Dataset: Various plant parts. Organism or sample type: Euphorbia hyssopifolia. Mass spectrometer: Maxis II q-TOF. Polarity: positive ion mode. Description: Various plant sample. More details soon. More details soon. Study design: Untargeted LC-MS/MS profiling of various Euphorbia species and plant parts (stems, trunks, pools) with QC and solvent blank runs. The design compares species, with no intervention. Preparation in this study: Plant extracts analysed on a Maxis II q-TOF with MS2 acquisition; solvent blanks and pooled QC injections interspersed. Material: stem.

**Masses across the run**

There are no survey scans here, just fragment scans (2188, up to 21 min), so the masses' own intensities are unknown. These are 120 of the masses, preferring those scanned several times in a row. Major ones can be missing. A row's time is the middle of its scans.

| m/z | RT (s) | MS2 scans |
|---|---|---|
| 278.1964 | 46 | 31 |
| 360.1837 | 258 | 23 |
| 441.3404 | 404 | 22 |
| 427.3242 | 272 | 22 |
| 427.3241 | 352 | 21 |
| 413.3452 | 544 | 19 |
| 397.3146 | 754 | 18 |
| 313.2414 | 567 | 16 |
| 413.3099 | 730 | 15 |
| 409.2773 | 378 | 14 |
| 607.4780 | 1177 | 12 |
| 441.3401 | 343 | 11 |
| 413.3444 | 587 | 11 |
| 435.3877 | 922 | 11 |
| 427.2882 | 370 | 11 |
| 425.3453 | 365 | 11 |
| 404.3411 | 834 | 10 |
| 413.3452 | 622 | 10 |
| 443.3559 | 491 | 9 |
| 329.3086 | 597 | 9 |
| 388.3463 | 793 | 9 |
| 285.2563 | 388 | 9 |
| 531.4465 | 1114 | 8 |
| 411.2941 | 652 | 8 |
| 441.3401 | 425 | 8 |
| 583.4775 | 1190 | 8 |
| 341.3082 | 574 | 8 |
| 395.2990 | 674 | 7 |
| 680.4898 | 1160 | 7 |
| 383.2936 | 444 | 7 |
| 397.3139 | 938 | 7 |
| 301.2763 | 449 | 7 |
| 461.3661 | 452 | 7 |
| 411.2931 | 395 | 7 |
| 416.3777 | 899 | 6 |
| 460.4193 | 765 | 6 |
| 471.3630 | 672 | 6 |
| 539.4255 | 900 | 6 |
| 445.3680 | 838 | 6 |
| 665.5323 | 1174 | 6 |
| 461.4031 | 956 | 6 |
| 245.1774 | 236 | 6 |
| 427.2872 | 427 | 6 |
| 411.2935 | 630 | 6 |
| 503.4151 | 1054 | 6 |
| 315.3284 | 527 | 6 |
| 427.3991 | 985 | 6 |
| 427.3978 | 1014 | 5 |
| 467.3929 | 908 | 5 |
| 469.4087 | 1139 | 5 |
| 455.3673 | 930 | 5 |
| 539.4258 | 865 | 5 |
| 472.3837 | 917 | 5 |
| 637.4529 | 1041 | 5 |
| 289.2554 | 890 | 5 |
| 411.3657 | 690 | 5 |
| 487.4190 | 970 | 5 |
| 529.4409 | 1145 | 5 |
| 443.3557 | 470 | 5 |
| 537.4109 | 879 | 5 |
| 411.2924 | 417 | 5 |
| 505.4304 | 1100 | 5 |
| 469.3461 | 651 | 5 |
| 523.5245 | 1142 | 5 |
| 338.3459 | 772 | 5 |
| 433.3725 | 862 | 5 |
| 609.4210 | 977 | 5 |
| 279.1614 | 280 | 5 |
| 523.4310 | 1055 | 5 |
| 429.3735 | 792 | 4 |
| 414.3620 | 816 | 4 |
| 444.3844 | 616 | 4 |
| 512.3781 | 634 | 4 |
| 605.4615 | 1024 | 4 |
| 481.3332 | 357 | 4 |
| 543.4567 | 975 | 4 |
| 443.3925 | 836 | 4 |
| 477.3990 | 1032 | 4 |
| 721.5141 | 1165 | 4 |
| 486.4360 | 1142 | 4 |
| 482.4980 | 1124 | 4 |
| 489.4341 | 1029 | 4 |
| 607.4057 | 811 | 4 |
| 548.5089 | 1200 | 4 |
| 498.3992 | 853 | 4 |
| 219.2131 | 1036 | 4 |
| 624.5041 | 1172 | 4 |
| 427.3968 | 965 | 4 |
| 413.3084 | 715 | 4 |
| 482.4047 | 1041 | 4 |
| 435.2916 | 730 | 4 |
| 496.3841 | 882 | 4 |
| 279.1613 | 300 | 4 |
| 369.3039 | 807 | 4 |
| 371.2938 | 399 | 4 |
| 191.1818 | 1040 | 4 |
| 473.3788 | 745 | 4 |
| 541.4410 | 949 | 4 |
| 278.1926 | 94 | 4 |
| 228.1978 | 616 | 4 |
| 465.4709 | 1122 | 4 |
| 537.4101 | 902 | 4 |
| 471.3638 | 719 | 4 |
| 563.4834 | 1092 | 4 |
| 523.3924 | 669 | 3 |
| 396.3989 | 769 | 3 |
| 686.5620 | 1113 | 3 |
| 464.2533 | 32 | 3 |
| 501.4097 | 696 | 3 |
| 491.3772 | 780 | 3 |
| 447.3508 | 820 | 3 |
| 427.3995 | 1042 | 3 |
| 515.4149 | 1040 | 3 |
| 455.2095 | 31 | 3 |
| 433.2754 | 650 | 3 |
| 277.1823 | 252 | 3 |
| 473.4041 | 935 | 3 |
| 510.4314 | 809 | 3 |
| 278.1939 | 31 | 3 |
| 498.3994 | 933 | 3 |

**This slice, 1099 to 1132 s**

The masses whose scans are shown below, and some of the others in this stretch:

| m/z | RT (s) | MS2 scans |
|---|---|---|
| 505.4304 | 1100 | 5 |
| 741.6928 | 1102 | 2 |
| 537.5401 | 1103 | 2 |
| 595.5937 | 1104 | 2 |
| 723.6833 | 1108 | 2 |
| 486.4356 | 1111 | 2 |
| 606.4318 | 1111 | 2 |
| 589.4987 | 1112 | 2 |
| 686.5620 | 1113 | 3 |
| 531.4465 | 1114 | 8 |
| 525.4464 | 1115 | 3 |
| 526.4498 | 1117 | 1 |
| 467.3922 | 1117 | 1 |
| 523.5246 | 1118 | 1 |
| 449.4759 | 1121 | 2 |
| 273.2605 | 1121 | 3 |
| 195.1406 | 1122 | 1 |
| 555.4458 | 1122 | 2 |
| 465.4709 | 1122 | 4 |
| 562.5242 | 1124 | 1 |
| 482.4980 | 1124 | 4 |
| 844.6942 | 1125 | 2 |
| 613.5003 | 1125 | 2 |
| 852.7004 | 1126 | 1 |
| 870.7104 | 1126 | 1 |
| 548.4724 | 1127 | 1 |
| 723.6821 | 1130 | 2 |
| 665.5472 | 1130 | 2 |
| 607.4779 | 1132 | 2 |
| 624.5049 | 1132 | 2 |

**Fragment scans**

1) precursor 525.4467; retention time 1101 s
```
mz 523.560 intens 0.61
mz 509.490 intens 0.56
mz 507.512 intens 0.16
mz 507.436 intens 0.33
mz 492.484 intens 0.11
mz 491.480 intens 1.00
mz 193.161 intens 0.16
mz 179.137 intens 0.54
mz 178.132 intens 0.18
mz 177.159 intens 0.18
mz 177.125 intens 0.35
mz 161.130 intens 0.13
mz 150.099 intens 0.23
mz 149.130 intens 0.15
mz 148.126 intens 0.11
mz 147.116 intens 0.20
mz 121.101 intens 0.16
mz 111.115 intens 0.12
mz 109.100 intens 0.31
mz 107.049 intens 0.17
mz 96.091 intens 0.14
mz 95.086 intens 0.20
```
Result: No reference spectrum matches. No confident formula. Precursor loses H2O to 507.436. Low-mass fragments fit 95.086 C7H11+.

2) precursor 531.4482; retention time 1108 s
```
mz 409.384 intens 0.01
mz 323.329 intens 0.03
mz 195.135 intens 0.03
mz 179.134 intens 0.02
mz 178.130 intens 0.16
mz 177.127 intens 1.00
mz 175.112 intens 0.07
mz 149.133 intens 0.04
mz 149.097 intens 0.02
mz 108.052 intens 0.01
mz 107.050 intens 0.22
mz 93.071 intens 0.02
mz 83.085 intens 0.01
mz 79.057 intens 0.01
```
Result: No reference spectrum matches. Tentative formulas, best first: C33H59N2O3+ 0.13.

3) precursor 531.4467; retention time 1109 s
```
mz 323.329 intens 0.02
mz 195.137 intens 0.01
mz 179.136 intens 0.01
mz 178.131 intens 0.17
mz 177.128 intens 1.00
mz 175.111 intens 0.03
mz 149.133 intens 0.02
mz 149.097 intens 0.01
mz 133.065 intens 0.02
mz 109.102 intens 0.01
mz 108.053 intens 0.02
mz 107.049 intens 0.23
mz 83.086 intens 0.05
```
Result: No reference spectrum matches. Tentative formulas, best first: C33H59N2O3+ 0.09.

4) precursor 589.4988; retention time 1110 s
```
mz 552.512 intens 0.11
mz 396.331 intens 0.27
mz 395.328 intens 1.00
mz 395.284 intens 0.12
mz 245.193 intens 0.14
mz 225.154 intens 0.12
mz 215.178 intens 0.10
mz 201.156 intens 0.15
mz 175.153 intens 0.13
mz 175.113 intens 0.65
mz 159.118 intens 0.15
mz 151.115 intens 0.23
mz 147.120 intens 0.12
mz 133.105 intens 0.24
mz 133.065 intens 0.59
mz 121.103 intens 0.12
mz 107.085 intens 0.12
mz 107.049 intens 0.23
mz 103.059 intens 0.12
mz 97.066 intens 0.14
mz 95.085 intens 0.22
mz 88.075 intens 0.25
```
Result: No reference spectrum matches. No confident formula. Low-mass fragments fit 97.066 C6H9O+, 88.075 C4H10NO+.

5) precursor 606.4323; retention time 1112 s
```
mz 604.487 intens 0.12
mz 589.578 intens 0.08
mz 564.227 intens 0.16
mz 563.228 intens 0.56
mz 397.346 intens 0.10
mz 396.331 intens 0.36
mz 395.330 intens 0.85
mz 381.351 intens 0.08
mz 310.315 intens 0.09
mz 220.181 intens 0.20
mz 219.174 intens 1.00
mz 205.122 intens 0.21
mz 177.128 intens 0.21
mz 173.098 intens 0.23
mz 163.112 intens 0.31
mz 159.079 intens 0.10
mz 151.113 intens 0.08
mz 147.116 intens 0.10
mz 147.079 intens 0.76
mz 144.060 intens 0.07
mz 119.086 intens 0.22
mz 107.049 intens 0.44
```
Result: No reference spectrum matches. Tentative formulas, best first: C42H56NO2+ 0.15.

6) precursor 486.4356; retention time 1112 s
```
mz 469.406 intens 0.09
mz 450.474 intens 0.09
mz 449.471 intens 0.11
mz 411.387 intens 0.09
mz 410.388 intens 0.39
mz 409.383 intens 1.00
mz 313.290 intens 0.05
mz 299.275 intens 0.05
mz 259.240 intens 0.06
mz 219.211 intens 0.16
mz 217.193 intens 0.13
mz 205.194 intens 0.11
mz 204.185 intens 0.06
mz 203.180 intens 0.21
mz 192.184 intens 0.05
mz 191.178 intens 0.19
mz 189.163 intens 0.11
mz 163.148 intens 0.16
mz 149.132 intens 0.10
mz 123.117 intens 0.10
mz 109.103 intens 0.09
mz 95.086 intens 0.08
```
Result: Likely formula C32H52O2 ([M+NH4]+, ion C32H56NO2+). Estimated probability 0.91. Class: Prenol lipids.
Peaks: m/z 95.086 C7H11+ | m/z 163.148 C12H19+ | m/z 189.163 C14H21+ | m/z 191.178 C14H23+ | m/z 203.180 C15H23+ | m/z 205.194 C15H25+ | m/z 217.193 C16H25+ | m/z 219.211 C16H27+ | m/z 259.240 C19H31+ | m/z 299.275 C22H35+ (C10H21NO2 lost) | m/z 313.290 C23H37+ (C9H19NO2 lost) | m/z 409.383 C30H49+ (C2H7NO2 lost) | m/z 469.406 C32H53O2+ (NH3 lost)
Candidates for C32H52O2 [M+NH4]+, with the chance of each: 0.18 lupeol acetate, C=C(C)C1CCC2(C)CCC3(C)C(CCC4C5(C)CCC(OC(C)=O)C(C)(C)C5CCC43C)C12 | 0.12 taraxasterol acetate, C=C1CCC2(C)CCC3(C)C(CCC4C5(C)CCC(OC(C)=O)C(C)(C)C5CCC43C)C2C1C | 0.09 Germanicol acetate, CC(=O)OC1CCC2(C)C(CCC3(C)C2CCC2C4=CC(C)(C)CCC4(C)CCC23C)C1(C)C | 0.61 not listed

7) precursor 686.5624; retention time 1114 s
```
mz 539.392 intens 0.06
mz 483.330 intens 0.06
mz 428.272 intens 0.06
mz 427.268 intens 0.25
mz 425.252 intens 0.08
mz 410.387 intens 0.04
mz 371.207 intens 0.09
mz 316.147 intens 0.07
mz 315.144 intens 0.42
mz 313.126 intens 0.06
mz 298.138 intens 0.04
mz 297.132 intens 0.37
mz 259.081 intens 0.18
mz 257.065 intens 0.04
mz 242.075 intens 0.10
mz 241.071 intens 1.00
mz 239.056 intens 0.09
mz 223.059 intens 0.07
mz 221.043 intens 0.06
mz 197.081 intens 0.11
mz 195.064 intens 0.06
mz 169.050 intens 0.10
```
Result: Best ion formula, uncertain: C39H76NO8+. Estimated probability 0.59.
Peaks: m/z 169.050 C8H9O4+ | m/z 195.064 C10H11O4+ | m/z 197.081 C10H13O4+ | m/z 221.043 C11H9O5+ | m/z 223.059 C11H11O5+ | m/z 239.056 C11H11O6+ | m/z 241.071 C11H13O6+ | m/z 259.081 C11H15O7+ | m/z 297.132 C15H21O6+ | m/z 313.126 C15H21O7+ | m/z 315.144 C15H23O7+ | m/z 371.207 C19H31O7+

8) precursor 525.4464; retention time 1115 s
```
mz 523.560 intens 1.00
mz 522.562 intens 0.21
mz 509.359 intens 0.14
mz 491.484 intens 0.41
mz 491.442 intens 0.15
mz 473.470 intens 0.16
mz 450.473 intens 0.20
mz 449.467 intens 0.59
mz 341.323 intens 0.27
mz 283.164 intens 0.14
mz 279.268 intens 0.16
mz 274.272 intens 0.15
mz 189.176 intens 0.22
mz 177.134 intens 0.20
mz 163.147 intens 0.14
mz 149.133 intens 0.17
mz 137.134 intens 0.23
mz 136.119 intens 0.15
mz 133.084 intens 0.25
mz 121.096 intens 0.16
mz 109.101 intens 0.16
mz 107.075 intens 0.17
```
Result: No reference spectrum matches. No confident formula. Low-mass fragments fit 137.134 C10H17+.

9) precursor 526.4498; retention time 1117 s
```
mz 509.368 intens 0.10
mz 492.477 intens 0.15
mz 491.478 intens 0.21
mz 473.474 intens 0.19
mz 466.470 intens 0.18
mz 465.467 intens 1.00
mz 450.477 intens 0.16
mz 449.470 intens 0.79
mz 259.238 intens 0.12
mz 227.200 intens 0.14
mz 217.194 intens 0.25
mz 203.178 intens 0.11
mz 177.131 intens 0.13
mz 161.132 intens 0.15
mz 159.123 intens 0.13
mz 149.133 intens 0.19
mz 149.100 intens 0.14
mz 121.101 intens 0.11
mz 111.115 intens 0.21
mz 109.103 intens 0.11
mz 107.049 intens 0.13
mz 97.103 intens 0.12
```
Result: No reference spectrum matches. No confident formula. Low-mass fragments fit 109.103 C8H13+, 97.103 C7H13+.

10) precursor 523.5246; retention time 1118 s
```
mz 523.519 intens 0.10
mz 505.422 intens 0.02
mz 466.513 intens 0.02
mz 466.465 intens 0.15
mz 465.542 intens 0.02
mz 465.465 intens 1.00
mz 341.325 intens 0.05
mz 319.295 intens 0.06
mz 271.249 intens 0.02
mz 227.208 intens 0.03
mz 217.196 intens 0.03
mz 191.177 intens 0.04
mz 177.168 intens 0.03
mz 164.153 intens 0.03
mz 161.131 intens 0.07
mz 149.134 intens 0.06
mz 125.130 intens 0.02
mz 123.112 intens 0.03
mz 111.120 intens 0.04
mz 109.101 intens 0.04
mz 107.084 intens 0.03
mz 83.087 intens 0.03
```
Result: Best ion formula, uncertain: C33H67N2O2+. This ion alone may not settle the call. Estimated probability 0.83.
Peaks: m/z 161.131 C12H17+ | m/z 191.177 C9H23N2O2+ | m/z 465.465 C31H61O2+ (C2H6N2 lost) | m/z 466.465 C30H60NO2+ (C3H7N lost) | m/z 523.519 C33H67N2O2+ precursor

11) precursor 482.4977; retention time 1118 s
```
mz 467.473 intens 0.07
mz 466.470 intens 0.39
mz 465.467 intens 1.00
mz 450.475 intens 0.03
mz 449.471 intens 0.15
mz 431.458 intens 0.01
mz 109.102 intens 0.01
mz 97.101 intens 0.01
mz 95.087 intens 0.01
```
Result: Likely formula C31H60O2 ([M+NH4]+, ion C31H64NO2+). Estimated probability 0.77.
Peaks: m/z 465.467 C31H61O2+ (NH3 lost)
Candidates for C31H60O2 [M+NH4]+, with the chance of each: 0.08 12,14-Hentriacontanedione, CCCCCCCCCCCCCCCCCC(=O)CC(=O)CCCCCCCCCCC | 0.05 hentriacontane-2,20-dione, CCCCCCCCCCCC(=O)CCCCCCCCCCCCCCCCCC(C)=O | 0.03 hentriacontane-2,18-dione, CCCCCCCCCCCCCC(=O)CCCCCCCCCCCCCCCC(C)=O | 0.84 not listed

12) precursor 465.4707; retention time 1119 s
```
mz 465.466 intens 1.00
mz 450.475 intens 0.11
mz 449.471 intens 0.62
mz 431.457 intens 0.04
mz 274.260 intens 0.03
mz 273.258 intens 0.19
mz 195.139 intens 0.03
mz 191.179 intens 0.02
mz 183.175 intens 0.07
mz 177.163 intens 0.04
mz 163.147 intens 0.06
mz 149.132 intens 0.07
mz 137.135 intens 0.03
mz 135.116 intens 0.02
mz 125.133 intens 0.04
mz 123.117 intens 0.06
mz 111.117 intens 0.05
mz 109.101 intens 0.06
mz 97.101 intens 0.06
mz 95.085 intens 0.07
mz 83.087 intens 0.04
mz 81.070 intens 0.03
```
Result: Comes out with scan 11, and the two masses fit one molecule, C31H60O2, as [M+NH4]+ there and [M+H]+ here. That would make the ion C31H61O2+.

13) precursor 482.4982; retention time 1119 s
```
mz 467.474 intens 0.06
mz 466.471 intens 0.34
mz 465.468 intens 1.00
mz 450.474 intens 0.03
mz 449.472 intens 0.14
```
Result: Likely formula C31H60O2 ([M+NH4]+, ion C31H64NO2+). Estimated probability 0.77.
Peaks: m/z 465.468 C31H61O2+ (NH3 lost)
Candidates for C31H60O2 [M+NH4]+, with the chance of each: 0.08 12,14-Hentriacontanedione, CCCCCCCCCCCCCCCCCC(=O)CC(=O)CCCCCCCCCCC | 0.05 hentriacontane-2,20-dione, CCCCCCCCCCCC(=O)CCCCCCCCCCCCCCCCCC(C)=O | 0.03 hentriacontane-2,18-dione, CCCCCCCCCCCCCC(=O)CCCCCCCCCCCCCCCC(C)=O | 0.84 not listed

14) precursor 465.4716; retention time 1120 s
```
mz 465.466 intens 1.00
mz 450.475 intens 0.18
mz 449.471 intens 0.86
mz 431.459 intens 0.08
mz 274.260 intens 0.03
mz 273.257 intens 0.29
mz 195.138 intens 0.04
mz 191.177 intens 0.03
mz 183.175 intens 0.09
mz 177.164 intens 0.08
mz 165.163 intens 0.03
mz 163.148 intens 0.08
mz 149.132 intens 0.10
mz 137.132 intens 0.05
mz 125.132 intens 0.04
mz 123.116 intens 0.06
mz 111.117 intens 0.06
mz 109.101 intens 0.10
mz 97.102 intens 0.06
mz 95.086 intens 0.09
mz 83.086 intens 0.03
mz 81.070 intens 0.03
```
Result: Elutes with scan 11, and the two masses fit one molecule, C31H60O2, as [M+NH4]+ there and [M+H]+ here. So this ion is probably C31H61O2+.

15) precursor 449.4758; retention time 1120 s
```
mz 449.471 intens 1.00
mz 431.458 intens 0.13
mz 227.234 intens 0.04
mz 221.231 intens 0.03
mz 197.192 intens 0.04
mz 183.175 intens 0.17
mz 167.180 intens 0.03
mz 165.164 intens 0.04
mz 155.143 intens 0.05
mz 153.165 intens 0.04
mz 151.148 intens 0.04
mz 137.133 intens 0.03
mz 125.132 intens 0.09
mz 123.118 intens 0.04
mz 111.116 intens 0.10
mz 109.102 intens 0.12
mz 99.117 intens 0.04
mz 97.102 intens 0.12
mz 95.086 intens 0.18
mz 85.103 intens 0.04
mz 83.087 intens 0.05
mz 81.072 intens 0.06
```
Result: Best ion formula, uncertain: C31H61O+. Estimated probability 0.86.
Peaks: m/z 81.072 C6H9+ | m/z 83.087 C6H11+ | m/z 95.086 C7H11+ | m/z 97.102 C7H13+ | m/z 99.117 C7H15+ | m/z 109.102 C8H13+ | m/z 111.116 C8H15+ | m/z 125.132 C9H17+ | m/z 137.133 C10H17+ | m/z 151.148 C11H19+ | m/z 153.165 C11H21+ | m/z 155.143 C10H19O+ | m/z 165.164 C12H21+ | m/z 167.180 C12H23+ | m/z 183.175 C12H23O+ | m/z 197.192 C13H25O+ | m/z 431.458 C31H59+ (H2O lost) | m/z 449.471 C31H61O+ precursor
Candidates for C31H60O [M+H]+, with the chance of each: 0.07 CCCCCCCCC=CCCCCCCCCCCCC(=O)CCCCCCCCC (in silico) | 0.03 hentriacont-22-en-14-one, CCCCCCCCC=CCCCCCCCC(=O)CCCCCCCCCCCCC | 0.90 not listed

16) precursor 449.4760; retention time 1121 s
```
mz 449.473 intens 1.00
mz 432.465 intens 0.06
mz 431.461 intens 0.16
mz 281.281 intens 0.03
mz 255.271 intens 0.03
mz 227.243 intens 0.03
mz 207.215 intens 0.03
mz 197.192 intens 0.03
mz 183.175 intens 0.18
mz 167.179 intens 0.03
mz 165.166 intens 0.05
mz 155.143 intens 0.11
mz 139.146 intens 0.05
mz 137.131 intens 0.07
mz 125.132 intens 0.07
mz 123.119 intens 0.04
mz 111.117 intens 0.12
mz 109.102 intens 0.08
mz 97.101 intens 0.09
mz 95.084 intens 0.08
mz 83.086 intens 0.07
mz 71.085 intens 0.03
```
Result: Best ion formula, uncertain: C31H61O+. Estimated probability 0.86.
Peaks: m/z 71.085 C5H11+ | m/z 83.086 C6H11+ | m/z 95.084 C7H11+ | m/z 97.101 C7H13+ | m/z 109.102 C8H13+ | m/z 111.117 C8H15+ | m/z 125.132 C9H17+ | m/z 137.131 C10H17+ | m/z 139.146 C10H19+ | m/z 155.143 C10H19O+ | m/z 165.166 C12H21+ | m/z 167.179 C12H23+ | m/z 183.175 C12H23O+ | m/z 197.192 C13H25O+ | m/z 255.271 C17H35O+ (C14H26 lost) | m/z 281.281 C19H37O+ (C12H24 lost) | m/z 431.461 C31H59+ (H2O lost) | m/z 449.473 C31H61O+ precursor
Candidates for C31H60O [M+H]+, with the chance of each: 0.07 CCCCCCCCC=CCCCCCCCCCCCC(=O)CCCCCCCCC (in silico) | 0.03 hentriacont-22-en-14-one, CCCCCCCCC=CCCCCCCCC(=O)CCCCCCCCCCCCC | 0.90 not listed

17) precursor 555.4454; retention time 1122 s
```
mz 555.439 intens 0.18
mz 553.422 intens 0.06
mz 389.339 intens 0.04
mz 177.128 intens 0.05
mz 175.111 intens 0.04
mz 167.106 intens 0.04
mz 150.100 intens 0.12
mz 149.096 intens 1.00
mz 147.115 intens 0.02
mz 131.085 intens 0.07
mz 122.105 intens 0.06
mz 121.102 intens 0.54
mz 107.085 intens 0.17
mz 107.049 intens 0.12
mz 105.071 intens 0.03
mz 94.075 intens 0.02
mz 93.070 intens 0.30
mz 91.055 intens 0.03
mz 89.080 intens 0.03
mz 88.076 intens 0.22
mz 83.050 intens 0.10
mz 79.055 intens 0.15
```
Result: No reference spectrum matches. No confident formula. Low-mass fragments fit 88.076 C4H10NO+, 79.055 C6H7+.

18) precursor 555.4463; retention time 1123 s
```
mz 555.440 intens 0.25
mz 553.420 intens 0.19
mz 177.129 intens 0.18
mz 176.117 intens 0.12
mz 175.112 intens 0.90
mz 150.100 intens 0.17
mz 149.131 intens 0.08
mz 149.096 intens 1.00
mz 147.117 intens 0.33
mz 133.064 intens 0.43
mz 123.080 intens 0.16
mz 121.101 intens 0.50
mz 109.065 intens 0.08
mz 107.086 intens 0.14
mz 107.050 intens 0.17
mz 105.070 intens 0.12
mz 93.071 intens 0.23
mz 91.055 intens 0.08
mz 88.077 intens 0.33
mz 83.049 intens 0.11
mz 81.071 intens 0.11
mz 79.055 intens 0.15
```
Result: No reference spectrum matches. No confident formula. Low-mass fragments fit 93.071 C7H9+, 88.077 C4H10NO+, 81.071 C6H9+, 79.055 C6H7+.

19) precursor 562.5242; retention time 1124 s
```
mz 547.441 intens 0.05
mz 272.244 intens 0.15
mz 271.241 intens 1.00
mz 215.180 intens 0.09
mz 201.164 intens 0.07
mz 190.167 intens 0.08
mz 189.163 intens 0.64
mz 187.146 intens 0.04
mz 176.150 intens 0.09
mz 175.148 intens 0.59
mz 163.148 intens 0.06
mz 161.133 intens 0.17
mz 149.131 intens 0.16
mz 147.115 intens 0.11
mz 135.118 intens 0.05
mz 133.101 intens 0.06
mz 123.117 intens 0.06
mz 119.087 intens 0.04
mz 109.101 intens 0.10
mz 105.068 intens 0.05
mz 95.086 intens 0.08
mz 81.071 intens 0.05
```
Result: Likely formula C36H64O3 ([M+NH4]+, ion C36H68NO3+). Estimated probability 0.98.
Peaks: m/z 81.071 C6H9+ | m/z 95.086 C7H11+ | m/z 105.068 C8H9+ | m/z 109.101 C8H13+ | m/z 119.087 C9H11+ | m/z 133.101 C10H13+ | m/z 135.118 C10H15+ | m/z 161.133 C12H17+ | m/z 163.148 C12H19+ | m/z 175.148 C13H19+ | m/z 187.146 C14H19+ | m/z 189.163 C14H21+ | m/z 201.164 C15H21+ | m/z 215.180 C16H23+ | m/z 271.241 C20H31+

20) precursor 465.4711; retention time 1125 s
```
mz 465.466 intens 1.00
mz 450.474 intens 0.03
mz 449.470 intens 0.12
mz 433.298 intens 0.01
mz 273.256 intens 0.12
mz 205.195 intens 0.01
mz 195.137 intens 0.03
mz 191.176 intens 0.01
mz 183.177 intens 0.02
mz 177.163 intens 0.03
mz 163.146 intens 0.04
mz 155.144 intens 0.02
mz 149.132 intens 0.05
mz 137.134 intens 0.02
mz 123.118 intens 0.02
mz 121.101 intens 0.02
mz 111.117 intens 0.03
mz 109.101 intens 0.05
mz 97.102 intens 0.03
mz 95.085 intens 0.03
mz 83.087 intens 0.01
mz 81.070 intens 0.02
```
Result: Elutes with scan 11, and together they fit one molecule, C31H60O2, as [M+NH4]+ there and [M+H]+ here. The ion is then C31H61O2+.

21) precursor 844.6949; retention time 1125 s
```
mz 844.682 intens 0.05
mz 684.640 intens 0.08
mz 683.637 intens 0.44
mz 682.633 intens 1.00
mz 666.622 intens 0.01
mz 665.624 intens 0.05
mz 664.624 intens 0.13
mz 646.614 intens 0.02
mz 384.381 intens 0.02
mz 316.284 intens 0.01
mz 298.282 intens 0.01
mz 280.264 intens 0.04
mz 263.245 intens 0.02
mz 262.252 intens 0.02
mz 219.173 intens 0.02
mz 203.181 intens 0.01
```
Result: Likely formula C48H93NO10 ([M+H]+, ion C48H94NO10+). Estimated probability 0.95. Class: Sphingolipids.
Peaks: m/z 280.264 C18H34NO+ | m/z 664.624 C42H82NO4+ (C6H12O6 lost) | m/z 665.624 C46H81O2+ | m/z 682.633 C42H84NO5+ (C6H10O5 lost) | m/z 844.682 C48H94NO10+ precursor

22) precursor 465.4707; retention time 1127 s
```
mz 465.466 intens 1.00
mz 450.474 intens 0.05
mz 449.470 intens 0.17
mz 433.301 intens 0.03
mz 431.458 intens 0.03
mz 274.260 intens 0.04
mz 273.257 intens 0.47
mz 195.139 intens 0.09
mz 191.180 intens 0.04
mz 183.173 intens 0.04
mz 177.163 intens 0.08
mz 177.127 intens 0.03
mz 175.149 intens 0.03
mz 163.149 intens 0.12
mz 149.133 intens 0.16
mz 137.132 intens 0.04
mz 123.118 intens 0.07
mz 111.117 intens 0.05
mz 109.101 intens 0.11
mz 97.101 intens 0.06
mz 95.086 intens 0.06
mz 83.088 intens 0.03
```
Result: Comes out with scan 11, and the two masses fit one molecule, C31H60O2, as [M+NH4]+ there and [M+H]+ here. So this ion is probably C31H61O2+.

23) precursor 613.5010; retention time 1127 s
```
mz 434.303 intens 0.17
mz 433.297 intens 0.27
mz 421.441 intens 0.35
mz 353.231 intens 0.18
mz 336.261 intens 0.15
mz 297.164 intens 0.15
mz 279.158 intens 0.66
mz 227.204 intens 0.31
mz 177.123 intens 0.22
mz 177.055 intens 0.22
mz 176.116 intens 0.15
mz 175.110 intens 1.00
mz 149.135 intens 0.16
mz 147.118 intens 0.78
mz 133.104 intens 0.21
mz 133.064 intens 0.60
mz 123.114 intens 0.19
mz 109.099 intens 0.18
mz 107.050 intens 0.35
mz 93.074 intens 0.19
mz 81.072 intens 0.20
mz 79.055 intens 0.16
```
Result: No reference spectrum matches. No confident formula. Low-mass fragments fit 81.072 C6H9+.

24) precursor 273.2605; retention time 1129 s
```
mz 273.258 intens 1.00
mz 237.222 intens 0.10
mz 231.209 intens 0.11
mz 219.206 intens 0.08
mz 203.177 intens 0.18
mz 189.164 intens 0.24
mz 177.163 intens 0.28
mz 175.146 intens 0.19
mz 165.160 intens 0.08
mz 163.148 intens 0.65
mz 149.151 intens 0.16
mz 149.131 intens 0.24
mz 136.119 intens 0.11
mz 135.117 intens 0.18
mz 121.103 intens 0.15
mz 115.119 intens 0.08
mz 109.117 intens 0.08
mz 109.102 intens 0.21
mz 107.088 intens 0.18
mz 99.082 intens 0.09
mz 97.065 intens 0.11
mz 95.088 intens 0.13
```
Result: Best ion formula, uncertain: C20H33+. A better scan would help confirm this. Estimated probability 0.86.
Peaks: m/z 109.102 C8H13+ (C12H20 lost) | m/z 135.117 C10H15+ (C10H18 lost) | m/z 163.148 C12H19+ (C8H14 lost) | m/z 175.146 C13H19+ (C7H14 lost) | m/z 177.163 C13H21+ (C7H12 lost) | m/z 189.164 C14H21+ (C6H12 lost) | m/z 231.209 C17H27+ (C3H6 lost) | m/z 273.258 C20H33+ precursor

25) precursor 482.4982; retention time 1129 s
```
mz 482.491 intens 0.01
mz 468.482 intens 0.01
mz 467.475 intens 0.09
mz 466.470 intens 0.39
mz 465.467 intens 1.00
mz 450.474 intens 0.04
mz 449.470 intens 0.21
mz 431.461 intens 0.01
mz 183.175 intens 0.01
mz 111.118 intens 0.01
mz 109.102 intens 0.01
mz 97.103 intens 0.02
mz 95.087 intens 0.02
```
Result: Likely formula C31H60O2 ([M+NH4]+, ion C31H64NO2+). Estimated probability 0.77.
Peaks: m/z 465.467 C31H61O2+ (NH3 lost) | m/z 482.491 C31H64NO2+ precursor
Candidates for C31H60O2 [M+NH4]+, with the chance of each: 0.08 12,14-Hentriacontanedione, CCCCCCCCCCCCCCCCCC(=O)CC(=O)CCCCCCCCCCC | 0.05 hentriacontane-2,20-dione, CCCCCCCCCCCC(=O)CCCCCCCCCCCCCCCCCC(C)=O | 0.03 hentriacontane-2,18-dione, CCCCCCCCCCCCCC(=O)CCCCCCCCCCCCCCCC(C)=O | 0.84 not listed

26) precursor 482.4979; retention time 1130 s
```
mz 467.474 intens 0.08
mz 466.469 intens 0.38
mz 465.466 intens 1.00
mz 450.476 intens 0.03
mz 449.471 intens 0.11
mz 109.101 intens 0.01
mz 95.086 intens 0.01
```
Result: Likely formula C31H60O2 ([M+NH4]+, ion C31H64NO2+). Estimated probability 0.77.
Peaks: m/z 465.466 C31H61O2+ (NH3 lost)
Candidates for C31H60O2 [M+NH4]+, with the chance of each: 0.08 12,14-Hentriacontanedione, CCCCCCCCCCCCCCCCCC(=O)CC(=O)CCCCCCCCCCC | 0.05 hentriacontane-2,20-dione, CCCCCCCCCCCC(=O)CCCCCCCCCCCCCCCCCC(C)=O | 0.03 hentriacontane-2,18-dione, CCCCCCCCCCCCCC(=O)CCCCCCCCCCCCCCCC(C)=O | 0.84 not listed

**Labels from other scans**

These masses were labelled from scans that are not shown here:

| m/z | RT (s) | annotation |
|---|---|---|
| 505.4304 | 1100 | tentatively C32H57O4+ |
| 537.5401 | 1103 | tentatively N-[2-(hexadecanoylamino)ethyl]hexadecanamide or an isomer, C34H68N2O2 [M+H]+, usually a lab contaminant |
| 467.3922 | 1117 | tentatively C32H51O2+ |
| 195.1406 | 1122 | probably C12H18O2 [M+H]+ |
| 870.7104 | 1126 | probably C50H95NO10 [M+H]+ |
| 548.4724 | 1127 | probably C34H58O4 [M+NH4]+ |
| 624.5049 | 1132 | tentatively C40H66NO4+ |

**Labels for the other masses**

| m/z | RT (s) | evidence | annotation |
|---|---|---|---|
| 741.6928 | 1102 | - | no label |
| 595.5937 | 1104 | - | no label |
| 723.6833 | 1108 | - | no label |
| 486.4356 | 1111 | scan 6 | probably C32H52O2 [M+NH4]+ |
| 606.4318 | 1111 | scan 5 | no label |
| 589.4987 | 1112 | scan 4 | no label |
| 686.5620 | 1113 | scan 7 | tentatively C39H76NO8+ |
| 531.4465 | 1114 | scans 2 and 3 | no label |
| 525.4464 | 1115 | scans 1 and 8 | no label |
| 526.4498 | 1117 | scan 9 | no label |
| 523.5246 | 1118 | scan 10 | tentatively C33H67N2O2+ |
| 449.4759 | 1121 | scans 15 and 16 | tentatively C31H61O+ |
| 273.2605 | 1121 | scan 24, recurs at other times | tentatively C20H33+ (perhaps background, or a peak's tail) |
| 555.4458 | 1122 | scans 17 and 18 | no label |
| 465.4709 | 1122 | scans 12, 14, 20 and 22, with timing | probably [M+H]+ of the molecule that gives 482.4980 (C31H60O2) |
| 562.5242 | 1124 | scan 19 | probably C36H64O3 [M+NH4]+ |
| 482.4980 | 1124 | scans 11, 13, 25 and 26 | probably C31H60O2 [M+NH4]+ |
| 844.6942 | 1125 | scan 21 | probably C48H93NO10 [M+H]+ |
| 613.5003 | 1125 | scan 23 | no label |
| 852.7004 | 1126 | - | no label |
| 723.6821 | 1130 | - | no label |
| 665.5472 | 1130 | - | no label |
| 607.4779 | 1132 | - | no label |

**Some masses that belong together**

- At 1124 s, 2 masses probably come from one molecule, C31H60O2: 482.4980 [M+NH4]+ and 465.4709 [M+H]+.